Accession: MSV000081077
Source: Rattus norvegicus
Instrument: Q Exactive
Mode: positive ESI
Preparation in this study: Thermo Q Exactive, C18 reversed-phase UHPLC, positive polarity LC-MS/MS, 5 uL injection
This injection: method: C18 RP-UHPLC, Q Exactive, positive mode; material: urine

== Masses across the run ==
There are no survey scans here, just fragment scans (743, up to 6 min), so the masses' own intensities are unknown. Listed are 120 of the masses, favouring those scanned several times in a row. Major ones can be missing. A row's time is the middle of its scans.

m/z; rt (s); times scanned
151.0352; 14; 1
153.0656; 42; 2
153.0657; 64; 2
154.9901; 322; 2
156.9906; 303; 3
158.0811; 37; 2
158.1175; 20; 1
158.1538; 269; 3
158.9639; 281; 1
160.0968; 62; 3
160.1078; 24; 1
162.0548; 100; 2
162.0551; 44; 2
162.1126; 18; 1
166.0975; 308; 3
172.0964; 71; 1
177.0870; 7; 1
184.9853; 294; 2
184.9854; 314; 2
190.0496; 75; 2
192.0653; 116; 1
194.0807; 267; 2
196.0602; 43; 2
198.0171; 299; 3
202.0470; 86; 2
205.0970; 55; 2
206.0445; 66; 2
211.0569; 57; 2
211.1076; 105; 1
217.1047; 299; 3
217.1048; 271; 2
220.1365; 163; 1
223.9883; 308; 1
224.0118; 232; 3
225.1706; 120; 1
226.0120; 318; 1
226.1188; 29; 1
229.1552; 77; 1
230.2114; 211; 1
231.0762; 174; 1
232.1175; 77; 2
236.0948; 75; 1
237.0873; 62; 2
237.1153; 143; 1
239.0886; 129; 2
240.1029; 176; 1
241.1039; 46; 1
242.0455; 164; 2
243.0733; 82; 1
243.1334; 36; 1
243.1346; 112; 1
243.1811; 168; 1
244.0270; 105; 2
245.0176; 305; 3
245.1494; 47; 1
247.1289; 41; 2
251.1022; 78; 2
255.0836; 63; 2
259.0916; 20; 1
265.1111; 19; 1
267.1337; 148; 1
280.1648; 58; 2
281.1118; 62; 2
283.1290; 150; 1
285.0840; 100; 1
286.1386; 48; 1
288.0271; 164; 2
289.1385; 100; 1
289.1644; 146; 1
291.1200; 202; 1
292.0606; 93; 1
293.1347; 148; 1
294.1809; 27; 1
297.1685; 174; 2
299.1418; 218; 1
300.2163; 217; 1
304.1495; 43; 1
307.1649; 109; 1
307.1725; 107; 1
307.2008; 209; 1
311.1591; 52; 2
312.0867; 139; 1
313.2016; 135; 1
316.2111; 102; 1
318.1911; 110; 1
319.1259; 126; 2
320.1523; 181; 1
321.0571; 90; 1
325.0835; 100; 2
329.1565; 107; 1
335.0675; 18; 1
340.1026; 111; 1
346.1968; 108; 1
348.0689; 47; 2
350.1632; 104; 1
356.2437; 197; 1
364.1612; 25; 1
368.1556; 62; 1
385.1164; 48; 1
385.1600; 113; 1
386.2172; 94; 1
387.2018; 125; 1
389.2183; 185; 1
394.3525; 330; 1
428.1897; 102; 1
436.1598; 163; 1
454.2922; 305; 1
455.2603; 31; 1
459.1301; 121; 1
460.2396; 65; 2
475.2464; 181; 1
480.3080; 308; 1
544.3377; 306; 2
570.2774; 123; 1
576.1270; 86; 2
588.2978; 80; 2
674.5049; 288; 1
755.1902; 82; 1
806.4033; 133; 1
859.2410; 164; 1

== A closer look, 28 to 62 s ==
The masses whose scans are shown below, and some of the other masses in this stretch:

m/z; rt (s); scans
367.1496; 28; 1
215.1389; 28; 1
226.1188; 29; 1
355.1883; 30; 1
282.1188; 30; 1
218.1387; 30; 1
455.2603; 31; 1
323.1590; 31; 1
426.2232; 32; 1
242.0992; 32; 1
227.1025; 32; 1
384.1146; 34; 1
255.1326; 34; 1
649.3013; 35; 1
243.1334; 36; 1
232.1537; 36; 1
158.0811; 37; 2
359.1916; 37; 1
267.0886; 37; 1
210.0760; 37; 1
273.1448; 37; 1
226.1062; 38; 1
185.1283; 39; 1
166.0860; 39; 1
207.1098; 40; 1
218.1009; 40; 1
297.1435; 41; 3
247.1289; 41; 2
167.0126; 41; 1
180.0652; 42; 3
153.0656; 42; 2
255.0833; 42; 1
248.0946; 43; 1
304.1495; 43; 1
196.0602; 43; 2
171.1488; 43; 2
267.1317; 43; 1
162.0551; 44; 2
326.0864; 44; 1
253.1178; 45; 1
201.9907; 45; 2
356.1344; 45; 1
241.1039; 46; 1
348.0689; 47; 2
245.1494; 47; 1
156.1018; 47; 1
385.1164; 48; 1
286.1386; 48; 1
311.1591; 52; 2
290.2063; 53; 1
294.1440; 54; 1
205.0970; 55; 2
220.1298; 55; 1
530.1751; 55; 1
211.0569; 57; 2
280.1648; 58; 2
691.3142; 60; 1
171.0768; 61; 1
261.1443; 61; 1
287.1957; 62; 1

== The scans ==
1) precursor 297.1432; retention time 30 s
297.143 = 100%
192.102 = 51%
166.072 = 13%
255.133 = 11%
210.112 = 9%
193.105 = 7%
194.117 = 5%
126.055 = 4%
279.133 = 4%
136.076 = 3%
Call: C14H21N2O5+; most likely C14H20N2O5 as [M+H]+. No structure assigned. Likely class: Carboxylic acids and derivatives.
Ranked candidates for C14H20N2O5 [M+H]+:
  CC(=O)NC(CCCCn1cc(O)c(=O)cc1C)C(=O)O (in silico), p=10%
  CC(=O)NC(CCCCn1ccc(=O)c(O)c1C)C(=O)O (in silico), p=5%
  CC(=O)NC(CCCCNCC(=O)c1ccco1)C(=O)O (in silico), p=3%
  other, p=82%
Annotated peaks:
  297.143 = C14H21N2O5+ precursor
  279.133 = C14H19N2O4+
  255.133 = C12H19N2O4+
  210.112 = C11H16NO3+
  194.117 = C11H16NO2+
  192.102 = C11H14NO2+
  136.076 = C8H10NO+
  126.055 = C6H8NO2+

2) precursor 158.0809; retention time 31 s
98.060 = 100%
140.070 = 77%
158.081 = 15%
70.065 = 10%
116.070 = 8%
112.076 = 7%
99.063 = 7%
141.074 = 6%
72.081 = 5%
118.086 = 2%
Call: Composition C7H12NO3+; not identified further. A better scan would help confirm this.
Annotated peaks:
  158.081 = C7H12NO3+ precursor
  140.070 = C7H10NO2+
  116.070 = C5H10NO2+
  112.076 = C6H10NO+
  98.060 = C5H8NO+
  72.081 = C4H10N+
  70.065 = C4H8N+

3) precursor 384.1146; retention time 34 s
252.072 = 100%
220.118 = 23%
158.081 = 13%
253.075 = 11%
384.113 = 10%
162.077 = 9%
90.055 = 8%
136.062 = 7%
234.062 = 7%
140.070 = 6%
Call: [M+H]+ of C14H17N5O8. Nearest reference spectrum S-N6-succinyladenosine, O=C(O)CC(Nc1ncnc2c1ncn2C1OC(CO)C(O)C1O)C(=O)O; the fit is partial, so an isomer is as likely.
Annotated peaks:
  384.113 = C14H18N5O8+ precursor
  252.072 = C9H10N5O4+
  162.077 = C7H8N5+
  136.062 = C5H6N5+

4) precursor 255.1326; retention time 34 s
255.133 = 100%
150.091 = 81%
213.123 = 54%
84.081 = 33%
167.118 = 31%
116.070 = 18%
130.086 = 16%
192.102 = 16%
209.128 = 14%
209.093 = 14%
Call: C12H19N2O4+; most likely C12H18N2O4 as [M+H]+. No structure assigned. Likely class: Carboxylic acids and derivatives.
Annotated peaks:
  255.133 = C12H19N2O4+ precursor
  213.123 = C10H17N2O3+
  209.128 = C11H17N2O2+
  209.093 = C10H13N2O3+
  192.102 = C11H14NO2+
  167.118 = C9H15N2O+
  150.091 = C9H12NO+
  130.086 = C6H12NO2+
  116.070 = C5H10NO2+
  84.081 = C5H10N+

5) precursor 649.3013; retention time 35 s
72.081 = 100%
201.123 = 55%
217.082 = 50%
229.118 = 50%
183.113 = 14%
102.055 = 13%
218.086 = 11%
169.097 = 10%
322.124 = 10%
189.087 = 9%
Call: Small ions: 169.097 C8H13N2O2+, 102.055 C4H8NO2+, 72.081 C4H10N+.

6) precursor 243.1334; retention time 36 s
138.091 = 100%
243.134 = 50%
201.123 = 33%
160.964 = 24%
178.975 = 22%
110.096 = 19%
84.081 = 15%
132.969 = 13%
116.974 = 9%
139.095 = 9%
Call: [M+H]+ of C11H18N2O4; best candidate, uncertain: Naepl, CC(=O)NC(CCCCNC=CC=O)C(=O)O.
Ranked candidates for C11H18N2O4 [M+H]+:
  Naepl, CC(=O)NC(CCCCNC=CC=O)C(=O)O, p=52%
  other, p=48%
Annotated peaks:
  243.134 = C11H19N2O4+ precursor
  201.123 = C9H17N2O3+
  138.091 = C8H12NO+
  110.096 = C7H12N+
  84.081 = C5H10N+

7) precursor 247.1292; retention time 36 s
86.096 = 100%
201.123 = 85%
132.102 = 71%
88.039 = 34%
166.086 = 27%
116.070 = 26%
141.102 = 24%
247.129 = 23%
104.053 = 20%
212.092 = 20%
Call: C10H19N2O5+; most likely C10H18N2O5 as [M+H]+. No structure assigned.
Ranked candidates for C10H18N2O5 [M+H]+:
  beta-Aspartylleucine, CC(C)CC(NC(=O)CC(N)C(=O)O)C(=O)O, p=43%
  Asp-Ile, CCC(C)C(NC(=O)C(N)CC(=O)O)C(=O)O, p=3%
  other, p=54%
Annotated peaks:
  247.129 = C10H19N2O5+ precursor
  212.092 = C10H14NO4+
  201.123 = C9H17N2O3+
  166.086 = C9H12NO2+
  141.102 = C7H13N2O+
  132.102 = C6H14NO2+
  116.070 = C5H10NO2+
  88.039 = C3H6NO2+
  86.096 = C5H12N+

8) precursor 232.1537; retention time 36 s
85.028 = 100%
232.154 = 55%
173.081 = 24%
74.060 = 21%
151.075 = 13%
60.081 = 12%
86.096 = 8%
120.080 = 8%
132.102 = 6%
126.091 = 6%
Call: CAR 4:0, C11H21NO4, [M+H]+; acylcarnitine by its class-specific fragments.
Annotated peaks:
  232.154 = C11H22NO4+ precursor
  173.081 = C8H13O4+
  151.075 = C9H11O2+
  132.102 = C6H14NO2+
  126.091 = C7H12NO+
  120.080 = C8H10N+
  86.096 = C5H12N+
  85.028 = C4H5O2+
  74.060 = C3H8NO+
  60.081 = C3H10N+

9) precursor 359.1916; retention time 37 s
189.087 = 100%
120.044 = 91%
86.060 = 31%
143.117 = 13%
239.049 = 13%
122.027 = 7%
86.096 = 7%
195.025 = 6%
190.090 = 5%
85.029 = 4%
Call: Small ions: 143.117 C7H15N2O+, 86.096 C5H12N+, 86.060 C4H8NO+.

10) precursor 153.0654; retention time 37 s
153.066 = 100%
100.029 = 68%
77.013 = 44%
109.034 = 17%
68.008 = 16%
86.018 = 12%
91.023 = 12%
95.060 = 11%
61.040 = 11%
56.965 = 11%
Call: C7H9N2O2+; most likely C7H8N2O2 as [M+H]+. No structure assigned.

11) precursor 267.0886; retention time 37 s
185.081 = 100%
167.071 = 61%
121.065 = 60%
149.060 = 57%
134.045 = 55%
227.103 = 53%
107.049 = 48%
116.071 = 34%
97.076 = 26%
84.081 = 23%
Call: Small ions: 167.071 C9H11O3+, 121.065 C8H9O+, 107.049 C7H7O+, 97.076 C5H9N2+, 84.081 C5H10N+. Commonly read as 84.081 (lysine or pipecolate immonium), though other structures fit.

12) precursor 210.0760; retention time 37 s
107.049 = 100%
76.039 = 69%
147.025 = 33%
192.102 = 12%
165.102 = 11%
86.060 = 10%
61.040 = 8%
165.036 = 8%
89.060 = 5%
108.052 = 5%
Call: [M+H]+ of C10H11NO4, probably 4-Hydroxyphenylacetylglycine, O=C(O)CNC(=O)Cc1ccc(O)cc1.
Ranked candidates for C10H11NO4 [M+H]+:
  4-Hydroxyphenylacetylglycine, O=C(O)CNC(=O)Cc1ccc(O)cc1, p=80%
  other, p=20%
Annotated peaks:
  107.049 = C7H7O+ hydroxybenzyl
  89.060 = C4H9O2+
  86.060 = C4H8NO+
  76.039 = C2H6NO2+

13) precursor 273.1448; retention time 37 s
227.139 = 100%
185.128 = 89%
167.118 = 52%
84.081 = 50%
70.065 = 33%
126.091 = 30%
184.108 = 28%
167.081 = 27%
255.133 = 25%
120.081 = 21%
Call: C12H21N2O5+; most likely C12H20N2O5 as [M+H]+. No structure assigned.
Ranked candidates for C12H20N2O5 [M+H]+:
  2-acetamido-6-(4-hydroxy-2-oxopyrrolidin-1-yl)hexanoic acid, CC(=O)NC(CCCCN1CC(O)CC1=O)C(=O)O, p=50%
  other, p=50%
Annotated peaks:
  255.133 = C12H19N2O4+
  227.139 = C11H19N2O3+
  185.128 = C9H17N2O2+
  167.118 = C9H15N2O+
  167.081 = C8H11N2O2+
  126.091 = C7H12NO+
  120.081 = C8H10N+
  84.081 = C5H10N+
  70.065 = C4H8N+

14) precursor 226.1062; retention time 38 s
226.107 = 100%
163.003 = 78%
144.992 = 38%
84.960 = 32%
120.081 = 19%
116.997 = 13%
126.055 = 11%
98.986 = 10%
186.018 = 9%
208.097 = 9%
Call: Small ions: 126.055 C6H8NO2+, 120.081 C8H10N+. Commonly read as 120.081 (phenylalanine immonium), though other structures fit.

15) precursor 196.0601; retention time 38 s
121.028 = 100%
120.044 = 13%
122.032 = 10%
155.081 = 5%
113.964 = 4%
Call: C9H10NO4+; most likely C9H9NO4 as [M+H]+. No structure assigned.
Ranked candidates for C9H9NO4 [M+H]+:
  Salicyluric acid, O=C(O)CNC(=O)c1ccccc1O, p=9%
  4-Hydroxyhippuric acid, O=C(O)CNC(=O)c1ccc(O)cc1, p=5%
  m-Hydroxyhippuric acid, O=C(O)CNC(=O)c1cccc(O)c1, p=4%
  other, p=82%
Annotated peaks:
  121.028 = C7H5O2+
  120.044 = C7H6NO+

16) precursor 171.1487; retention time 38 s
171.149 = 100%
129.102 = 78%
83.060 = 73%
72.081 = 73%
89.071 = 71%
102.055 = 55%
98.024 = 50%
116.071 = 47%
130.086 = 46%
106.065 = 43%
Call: C9H19N2O+; most likely C9H18N2O as [M+H]+. No structure assigned. A better scan would help confirm this.
Annotated peaks:
  171.149 = C9H19N2O+ precursor
  129.102 = C6H13N2O+
  89.071 = C3H9N2O+
  83.060 = C4H7N2+
  72.081 = C4H10N+

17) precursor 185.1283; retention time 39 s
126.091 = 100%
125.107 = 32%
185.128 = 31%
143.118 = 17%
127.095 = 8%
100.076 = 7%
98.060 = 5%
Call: Composition C9H17N2O2+; not identified further.
Annotated peaks:
  185.128 = C9H17N2O2+ precursor
  143.118 = C7H15N2O+
  126.091 = C7H12NO+
  125.107 = C7H13N2+
  100.076 = C5H10NO+
  98.060 = C5H8NO+

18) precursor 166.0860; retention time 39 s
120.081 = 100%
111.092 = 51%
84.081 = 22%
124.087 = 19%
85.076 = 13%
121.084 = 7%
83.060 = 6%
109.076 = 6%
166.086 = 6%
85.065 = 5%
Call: C9H12NO2+; most likely C9H11NO2 as [M+H]+. No structure assigned.
Ranked candidates:
  Phenylalanine, NC(Cc1ccccc1)C(=O)O as [M+H]+, p=7%
  Cinnamic acid, O=C(O)C=Cc1ccccc1 as [M+NH4]+, p=5%
  other, p=88%
Annotated peaks:
  166.086 = C9H12NO2+ precursor
  120.081 = C8H10N+
  85.065 = C5H9O+
  84.081 = C5H10N+

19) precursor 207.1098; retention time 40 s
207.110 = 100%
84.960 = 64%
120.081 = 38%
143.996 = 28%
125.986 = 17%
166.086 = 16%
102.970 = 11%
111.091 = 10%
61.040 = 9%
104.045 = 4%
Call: Ion formula probably C9H16N2NaO2+. This ion alone may not settle the call.

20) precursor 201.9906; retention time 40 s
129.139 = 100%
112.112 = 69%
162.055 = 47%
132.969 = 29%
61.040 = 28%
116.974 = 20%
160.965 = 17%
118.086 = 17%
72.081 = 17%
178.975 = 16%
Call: Reads as inorganic or metal-containing ion.

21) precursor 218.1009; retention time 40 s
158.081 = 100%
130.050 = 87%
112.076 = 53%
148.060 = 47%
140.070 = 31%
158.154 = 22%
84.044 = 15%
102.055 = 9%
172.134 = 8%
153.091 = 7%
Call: C9H16NO5+; most likely C9H15NO5 as [M+H]+. No structure assigned.
Annotated peaks:
  158.081 = C7H12NO3+
  148.060 = C5H10NO4+
  140.070 = C7H10NO2+
  130.050 = C5H8NO3+
  112.076 = C6H10NO+
  102.055 = C4H8NO2+
  84.044 = C4H6NO+

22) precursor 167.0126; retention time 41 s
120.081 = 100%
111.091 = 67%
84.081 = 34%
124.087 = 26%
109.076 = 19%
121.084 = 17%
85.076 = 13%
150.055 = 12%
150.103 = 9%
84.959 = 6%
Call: No confident match or formula.

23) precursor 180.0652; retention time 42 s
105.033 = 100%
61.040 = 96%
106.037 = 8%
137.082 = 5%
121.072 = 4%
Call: Composition C9H10NO3+; not identified further. Likely class: Benzene and substituted derivatives.
Annotated peaks:
  105.033 = C7H5O+

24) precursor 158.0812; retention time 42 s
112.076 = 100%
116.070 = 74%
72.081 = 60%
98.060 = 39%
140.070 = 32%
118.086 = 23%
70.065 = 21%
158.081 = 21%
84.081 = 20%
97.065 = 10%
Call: Composition C7H12NO3+; not identified further.
Annotated peaks:
  158.081 = C7H12NO3+ precursor
  140.070 = C7H10NO2+
  116.070 = C5H10NO2+
  112.076 = C6H10NO+
  98.060 = C5H8NO+
  97.065 = C6H9O+
  84.081 = C5H10N+
  72.081 = C4H10N+
  70.065 = C4H8N+

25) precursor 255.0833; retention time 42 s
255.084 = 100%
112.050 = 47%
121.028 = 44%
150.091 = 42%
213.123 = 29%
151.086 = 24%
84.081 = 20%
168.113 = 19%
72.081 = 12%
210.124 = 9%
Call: Small ions: 150.091 C9H12NO+, 112.050 C4H6N3O+, 84.081 C5H10N+. Commonly read as 84.081 (lysine or pipecolate immonium), though other structures fit.

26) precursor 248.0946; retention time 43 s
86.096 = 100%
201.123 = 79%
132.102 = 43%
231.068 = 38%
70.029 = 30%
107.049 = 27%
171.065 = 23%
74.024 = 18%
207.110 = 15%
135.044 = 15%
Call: Composition C10H18NO4S+; not identified further.
Annotated peaks:
  231.068 = C10H15O4S+
  171.065 = C8H11O4+
  135.044 = C8H7O2+
  107.049 = C7H7O+

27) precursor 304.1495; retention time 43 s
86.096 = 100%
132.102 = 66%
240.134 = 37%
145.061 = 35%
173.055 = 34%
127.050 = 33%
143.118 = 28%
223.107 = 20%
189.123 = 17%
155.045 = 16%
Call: C12H22N3O6+; most likely C12H21N3O6 as [M+H]+. No structure assigned.
Ranked candidates for C12H21N3O6 [M+H]+:
  Asp-Gly-Leu, CC(C)CC(NC(=O)CNC(=O)C(N)CC(=O)O)C(=O)O, p=16%
  Asp-Gly-Ile, CCC(C)C(NC(=O)CNC(=O)C(N)CC(=O)O)C(=O)O, p=9%
  other, p=75%
Annotated peaks:
  240.134 = C11H18N3O3+
  223.107 = C11H15N2O3+
  189.123 = C8H17N2O3+
  173.055 = C6H9N2O4+
  155.045 = C6H7N2O3+
  145.061 = C5H9N2O3+
  143.118 = C7H15N2O+
  132.102 = C6H14NO2+
  127.050 = C5H7N2O2+
  86.096 = C5H12N+

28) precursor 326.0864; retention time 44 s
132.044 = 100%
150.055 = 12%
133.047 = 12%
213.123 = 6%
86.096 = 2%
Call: Ion formula probably C14H16NO8+.
Annotated peaks:
  150.055 = C8H8NO2+
  132.044 = C8H6NO+

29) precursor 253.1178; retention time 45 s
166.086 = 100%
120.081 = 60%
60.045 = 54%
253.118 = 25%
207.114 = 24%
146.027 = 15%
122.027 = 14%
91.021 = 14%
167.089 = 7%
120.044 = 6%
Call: Ser-phe, NC(CO)C(=O)NC(Cc1ccccc1)C(=O)O or a close isomer (C12H16N2O4, [M+H]+).
Annotated peaks:
  253.118 = C12H17N2O4+ precursor
  207.114 = C11H15N2O2+
  166.086 = C9H12NO2+
  120.081 = C8H10N+
  120.044 = C7H6NO+
  60.045 = C2H6NO+

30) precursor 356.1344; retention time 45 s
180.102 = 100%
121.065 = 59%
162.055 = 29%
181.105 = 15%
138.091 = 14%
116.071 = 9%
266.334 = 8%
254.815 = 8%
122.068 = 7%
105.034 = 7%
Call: C16H22NO8+; most likely C16H21NO8 as [M+H]+. No structure assigned.
Ranked candidates for C16H21NO8 [M+H]+:
  CC(=O)NCCc1ccc(OC2OC(C(=O)O)C(O)C(O)C2O)cc1 (in silico), p=21%
  other, p=79%
Annotated peaks:
  180.102 = C10H14NO2+
  162.055 = C9H8NO2+
  138.091 = C8H12NO+
  121.065 = C8H9O+
  116.071 = C5H10NO2+
  105.034 = C7H5O+

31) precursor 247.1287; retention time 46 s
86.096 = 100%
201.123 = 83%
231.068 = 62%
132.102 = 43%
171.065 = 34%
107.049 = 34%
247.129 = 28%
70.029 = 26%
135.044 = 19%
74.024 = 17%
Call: C10H19N2O5+; most likely C10H18N2O5 as [M+H]+. No structure assigned.
Annotated peaks:
  247.129 = C10H19N2O5+ precursor
  201.123 = C9H17N2O3+
  171.065 = C8H11O4+
  135.044 = C8H7O2+
  132.102 = C6H14NO2+
  107.049 = C7H7O+
  86.096 = C5H12N+
  74.024 = C2H4NO2+
  70.029 = C3H4NO+

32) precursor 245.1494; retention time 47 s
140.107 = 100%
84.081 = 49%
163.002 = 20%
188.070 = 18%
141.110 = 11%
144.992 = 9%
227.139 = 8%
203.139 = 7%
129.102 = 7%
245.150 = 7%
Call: C11H21N2O4+; most likely C11H20N2O4 as [M+H]+. No structure assigned.
Ranked candidates for C11H20N2O4 [M+H]+:
  2-acetamido-6-(propanoylamino)hexanoic acid, CCC(=O)NCCCCC(NC(C)=O)C(=O)O (in silico), p=15%
  other, p=85%
Annotated peaks:
  245.150 = C11H21N2O4+ precursor
  227.139 = C11H19N2O3+
  203.139 = C9H19N2O3+
  140.107 = C8H14NO+
  129.102 = C6H13N2O+
  84.081 = C5H10N+

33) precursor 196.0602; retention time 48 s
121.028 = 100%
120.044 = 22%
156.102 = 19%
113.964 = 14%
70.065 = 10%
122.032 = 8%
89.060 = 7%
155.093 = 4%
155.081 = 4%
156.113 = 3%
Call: C9H10NO4+; most likely C9H9NO4 as [M+H]+. No structure assigned.
Annotated peaks:
  121.028 = C7H5O2+
  120.044 = C7H6NO+

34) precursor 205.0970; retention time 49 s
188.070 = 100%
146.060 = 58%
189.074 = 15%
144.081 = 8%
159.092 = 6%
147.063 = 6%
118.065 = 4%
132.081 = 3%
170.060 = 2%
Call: Level 2: Tryptophan | C11H12N2O2 | [M+H]+ | NC(Cc1c[nH]c2ccccc12)C(=O)O Alternative with the same formula: O=C(O)CNCc1c[nH]c2ccccc12.
Annotated peaks:
  188.070 = C11H10NO2+
  170.060 = C11H8NO+
  159.092 = C10H11N2+
  146.060 = C9H8NO+
  144.081 = C10H10N+
  132.081 = C9H10N+
  118.065 = C8H8N+

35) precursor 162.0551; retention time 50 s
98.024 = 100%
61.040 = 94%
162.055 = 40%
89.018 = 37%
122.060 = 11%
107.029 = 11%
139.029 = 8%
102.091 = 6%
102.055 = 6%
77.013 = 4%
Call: Composition C9H8NO2+; not identified further. This ion alone may not settle the call.

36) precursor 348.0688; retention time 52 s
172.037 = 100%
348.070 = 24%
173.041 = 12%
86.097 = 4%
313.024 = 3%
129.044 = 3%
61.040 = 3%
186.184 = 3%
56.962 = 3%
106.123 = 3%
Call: C14H15NNaO8+; most likely C14H15NO8 as [M+Na]+. No structure assigned. Likely class: Organooxygen compounds. A better scan would help confirm this.
Annotated peaks:
  348.070 = C14H15NNaO8+ precursor
  172.037 = C8H7NNaO2+

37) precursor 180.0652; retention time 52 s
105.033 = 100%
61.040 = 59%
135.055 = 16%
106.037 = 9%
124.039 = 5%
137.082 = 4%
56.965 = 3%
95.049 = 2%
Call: Composition C9H10NO3+; not identified further.
Annotated peaks:
  124.039 = C6H6NO2+
  105.033 = C7H5O+

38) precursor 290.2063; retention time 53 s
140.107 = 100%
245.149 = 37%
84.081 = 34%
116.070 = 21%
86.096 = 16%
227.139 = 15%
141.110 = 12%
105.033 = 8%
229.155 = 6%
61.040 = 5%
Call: Ion formula probably C13H28N3O4+.
Ranked candidates for C13H24N2O4 [M+NH4]+:
  N-octanoylglutamine, CCCCCCCC(=O)NC(CCC(N)=O)C(=O)O, p=19%
  other, p=81%
Annotated peaks:
  245.149 = C11H21N2O4+
  229.155 = C11H21N2O3+
  227.139 = C11H19N2O3+
  140.107 = C8H14NO+
  116.070 = C5H10NO2+
  105.033 = C7H5O+
  86.096 = C5H12N+
  84.081 = C5H10N+

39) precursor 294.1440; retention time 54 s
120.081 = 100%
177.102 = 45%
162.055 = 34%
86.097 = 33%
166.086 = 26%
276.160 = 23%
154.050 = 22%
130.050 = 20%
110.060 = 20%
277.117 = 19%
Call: C14H20N3O4+; most likely C14H19N3O4 as [M+H]+. No structure assigned.
Annotated peaks:
  177.102 = C10H13N2O+
  166.086 = C9H12NO2+
  162.055 = C9H8NO2+
  154.050 = C7H8NO3+
  130.050 = C5H8NO3+
  120.081 = C8H10N+
  110.060 = C6H8NO+
  86.097 = C5H12N+

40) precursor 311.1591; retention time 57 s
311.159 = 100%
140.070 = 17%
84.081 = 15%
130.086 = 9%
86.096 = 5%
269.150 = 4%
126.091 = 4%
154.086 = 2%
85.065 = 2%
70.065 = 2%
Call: C15H23N2O5+; most likely C15H22N2O5 as [M+H]+. No structure assigned.
Ranked candidates for C15H22N2O5 [M+H]+:
  COc1cn(CCCCC(NC(C)=O)C(=O)O)c(C)cc1=O (in silico), p=7%
  CCc1c(O)c(=O)ccn1CCCCC(NC(C)=O)C(=O)O (in silico), p=3%
  other, p=90%
Annotated peaks:
  311.159 = C15H23N2O5+ precursor
  269.150 = C13H21N2O4+
  154.086 = C8H12NO2+
  140.070 = C7H10NO2+
  130.086 = C6H12NO2+
  126.091 = C7H12NO+
  86.096 = C5H12N+
  85.065 = C5H9O+
  84.081 = C5H10N+
  70.065 = C4H8N+

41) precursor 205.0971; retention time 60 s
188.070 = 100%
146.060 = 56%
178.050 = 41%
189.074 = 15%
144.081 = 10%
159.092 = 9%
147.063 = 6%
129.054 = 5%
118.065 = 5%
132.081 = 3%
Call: [M+H]+ of C11H12N2O2, probably Tryptophan, NC(Cc1c[nH]c2ccccc12)C(=O)O.
Ranked candidates for C11H12N2O2 [M+H]+:
  Tryptophan, NC(Cc1c[nH]c2ccccc12)C(=O)O, p=83%
  other, p=17%
Annotated peaks:
  188.070 = C11H10NO2+
  159.092 = C10H11N2+ tryptophan immonium
  146.060 = C9H8NO+
  144.081 = C10H10N+
  118.065 = C8H8N+ from *c1c[nH]c2ccccc12

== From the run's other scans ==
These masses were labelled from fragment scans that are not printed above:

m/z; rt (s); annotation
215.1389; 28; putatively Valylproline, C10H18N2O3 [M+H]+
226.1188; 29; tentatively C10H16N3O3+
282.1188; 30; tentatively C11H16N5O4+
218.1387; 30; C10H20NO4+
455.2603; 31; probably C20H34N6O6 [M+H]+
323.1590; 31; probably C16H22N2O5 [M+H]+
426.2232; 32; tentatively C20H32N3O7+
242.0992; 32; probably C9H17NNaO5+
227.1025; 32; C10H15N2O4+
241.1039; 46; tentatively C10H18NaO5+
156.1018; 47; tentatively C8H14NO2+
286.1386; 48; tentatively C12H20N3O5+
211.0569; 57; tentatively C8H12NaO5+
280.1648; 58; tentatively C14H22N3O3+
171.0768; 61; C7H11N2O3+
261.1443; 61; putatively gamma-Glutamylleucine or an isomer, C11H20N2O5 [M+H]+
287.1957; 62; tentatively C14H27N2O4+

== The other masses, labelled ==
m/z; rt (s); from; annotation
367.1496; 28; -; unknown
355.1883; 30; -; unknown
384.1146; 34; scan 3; tentatively S-N6-succinyladenosine or an isomer, C14H17N5O8 [M+H]+
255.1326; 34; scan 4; probably C12H18N2O4 [M+H]+
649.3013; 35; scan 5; unknown
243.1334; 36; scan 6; tentatively Naepl, C11H18N2O4 [M+H]+
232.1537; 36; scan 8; CAR 4:0, C11H21NO4 [M+H]+
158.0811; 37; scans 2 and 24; probably C7H12NO3+
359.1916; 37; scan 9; unknown
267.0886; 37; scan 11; unknown
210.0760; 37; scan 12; likely 4-Hydroxyphenylacetylglycine, C10H11NO4 [M+H]+
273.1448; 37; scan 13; probably C12H20N2O5 [M+H]+
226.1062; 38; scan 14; unknown
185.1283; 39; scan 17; C9H17N2O2+
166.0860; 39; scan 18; probably C9H11NO2 [M+H]+
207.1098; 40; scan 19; tentatively C9H16N2NaO2+
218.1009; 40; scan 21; probably C9H15NO5 [M+H]+
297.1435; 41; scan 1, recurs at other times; probably C14H20N2O5 [M+H]+ (perhaps background, or a peak's tail)
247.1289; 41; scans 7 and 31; probably C10H18N2O5 [M+H]+
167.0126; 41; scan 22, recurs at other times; unknown (perhaps background, or a peak's tail)
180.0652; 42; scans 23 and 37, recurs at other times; C9H10NO3+ (perhaps background, or a peak's tail)
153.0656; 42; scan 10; probably C7H8N2O2 [M+H]+
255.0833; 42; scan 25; unknown
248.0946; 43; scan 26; C10H18NO4S+
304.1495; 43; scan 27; probably C12H21N3O6 [M+H]+
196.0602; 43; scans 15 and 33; probably C9H9NO4 [M+H]+
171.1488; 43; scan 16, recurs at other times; probably C9H18N2O [M+H]+ (perhaps background, or a peak's tail)
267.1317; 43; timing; probably [M+Na]+ of the molecule that gives 245.1494 (C11H20N2O4)
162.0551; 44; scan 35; probably C9H8NO2+
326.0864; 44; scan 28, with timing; probably [M+H]+ of the molecule that gives 348.0689 (C14H15NO8)
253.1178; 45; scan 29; Ser-phe or an isomer, C12H16N2O4 [M+H]+
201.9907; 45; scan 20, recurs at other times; probably an inorganic or metal-containing ion (perhaps background, or a peak's tail)
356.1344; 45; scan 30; probably C16H21NO8 [M+H]+
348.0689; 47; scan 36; probably C14H15NO8 [M+Na]+
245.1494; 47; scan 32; probably C11H20N2O4 [M+H]+
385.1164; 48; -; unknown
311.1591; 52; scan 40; probably C15H22N2O5 [M+H]+
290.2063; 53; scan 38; tentatively C13H28N3O4+
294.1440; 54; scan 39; probably C14H19N3O4 [M+H]+
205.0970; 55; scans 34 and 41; putatively Tryptophan or an isomer, C11H12N2O2 [M+H]+
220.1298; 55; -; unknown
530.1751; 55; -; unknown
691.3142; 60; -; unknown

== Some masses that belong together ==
- At 47 s, 2 masses probably come from one molecule, C14H15NO8: 348.0689 [M+Na]+ and 326.0864 [M+H]+.
- At 47 s, 2 masses probably come from one molecule, C11H20N2O4: 245.1494 [M+H]+ and 267.1317 [M+Na]+.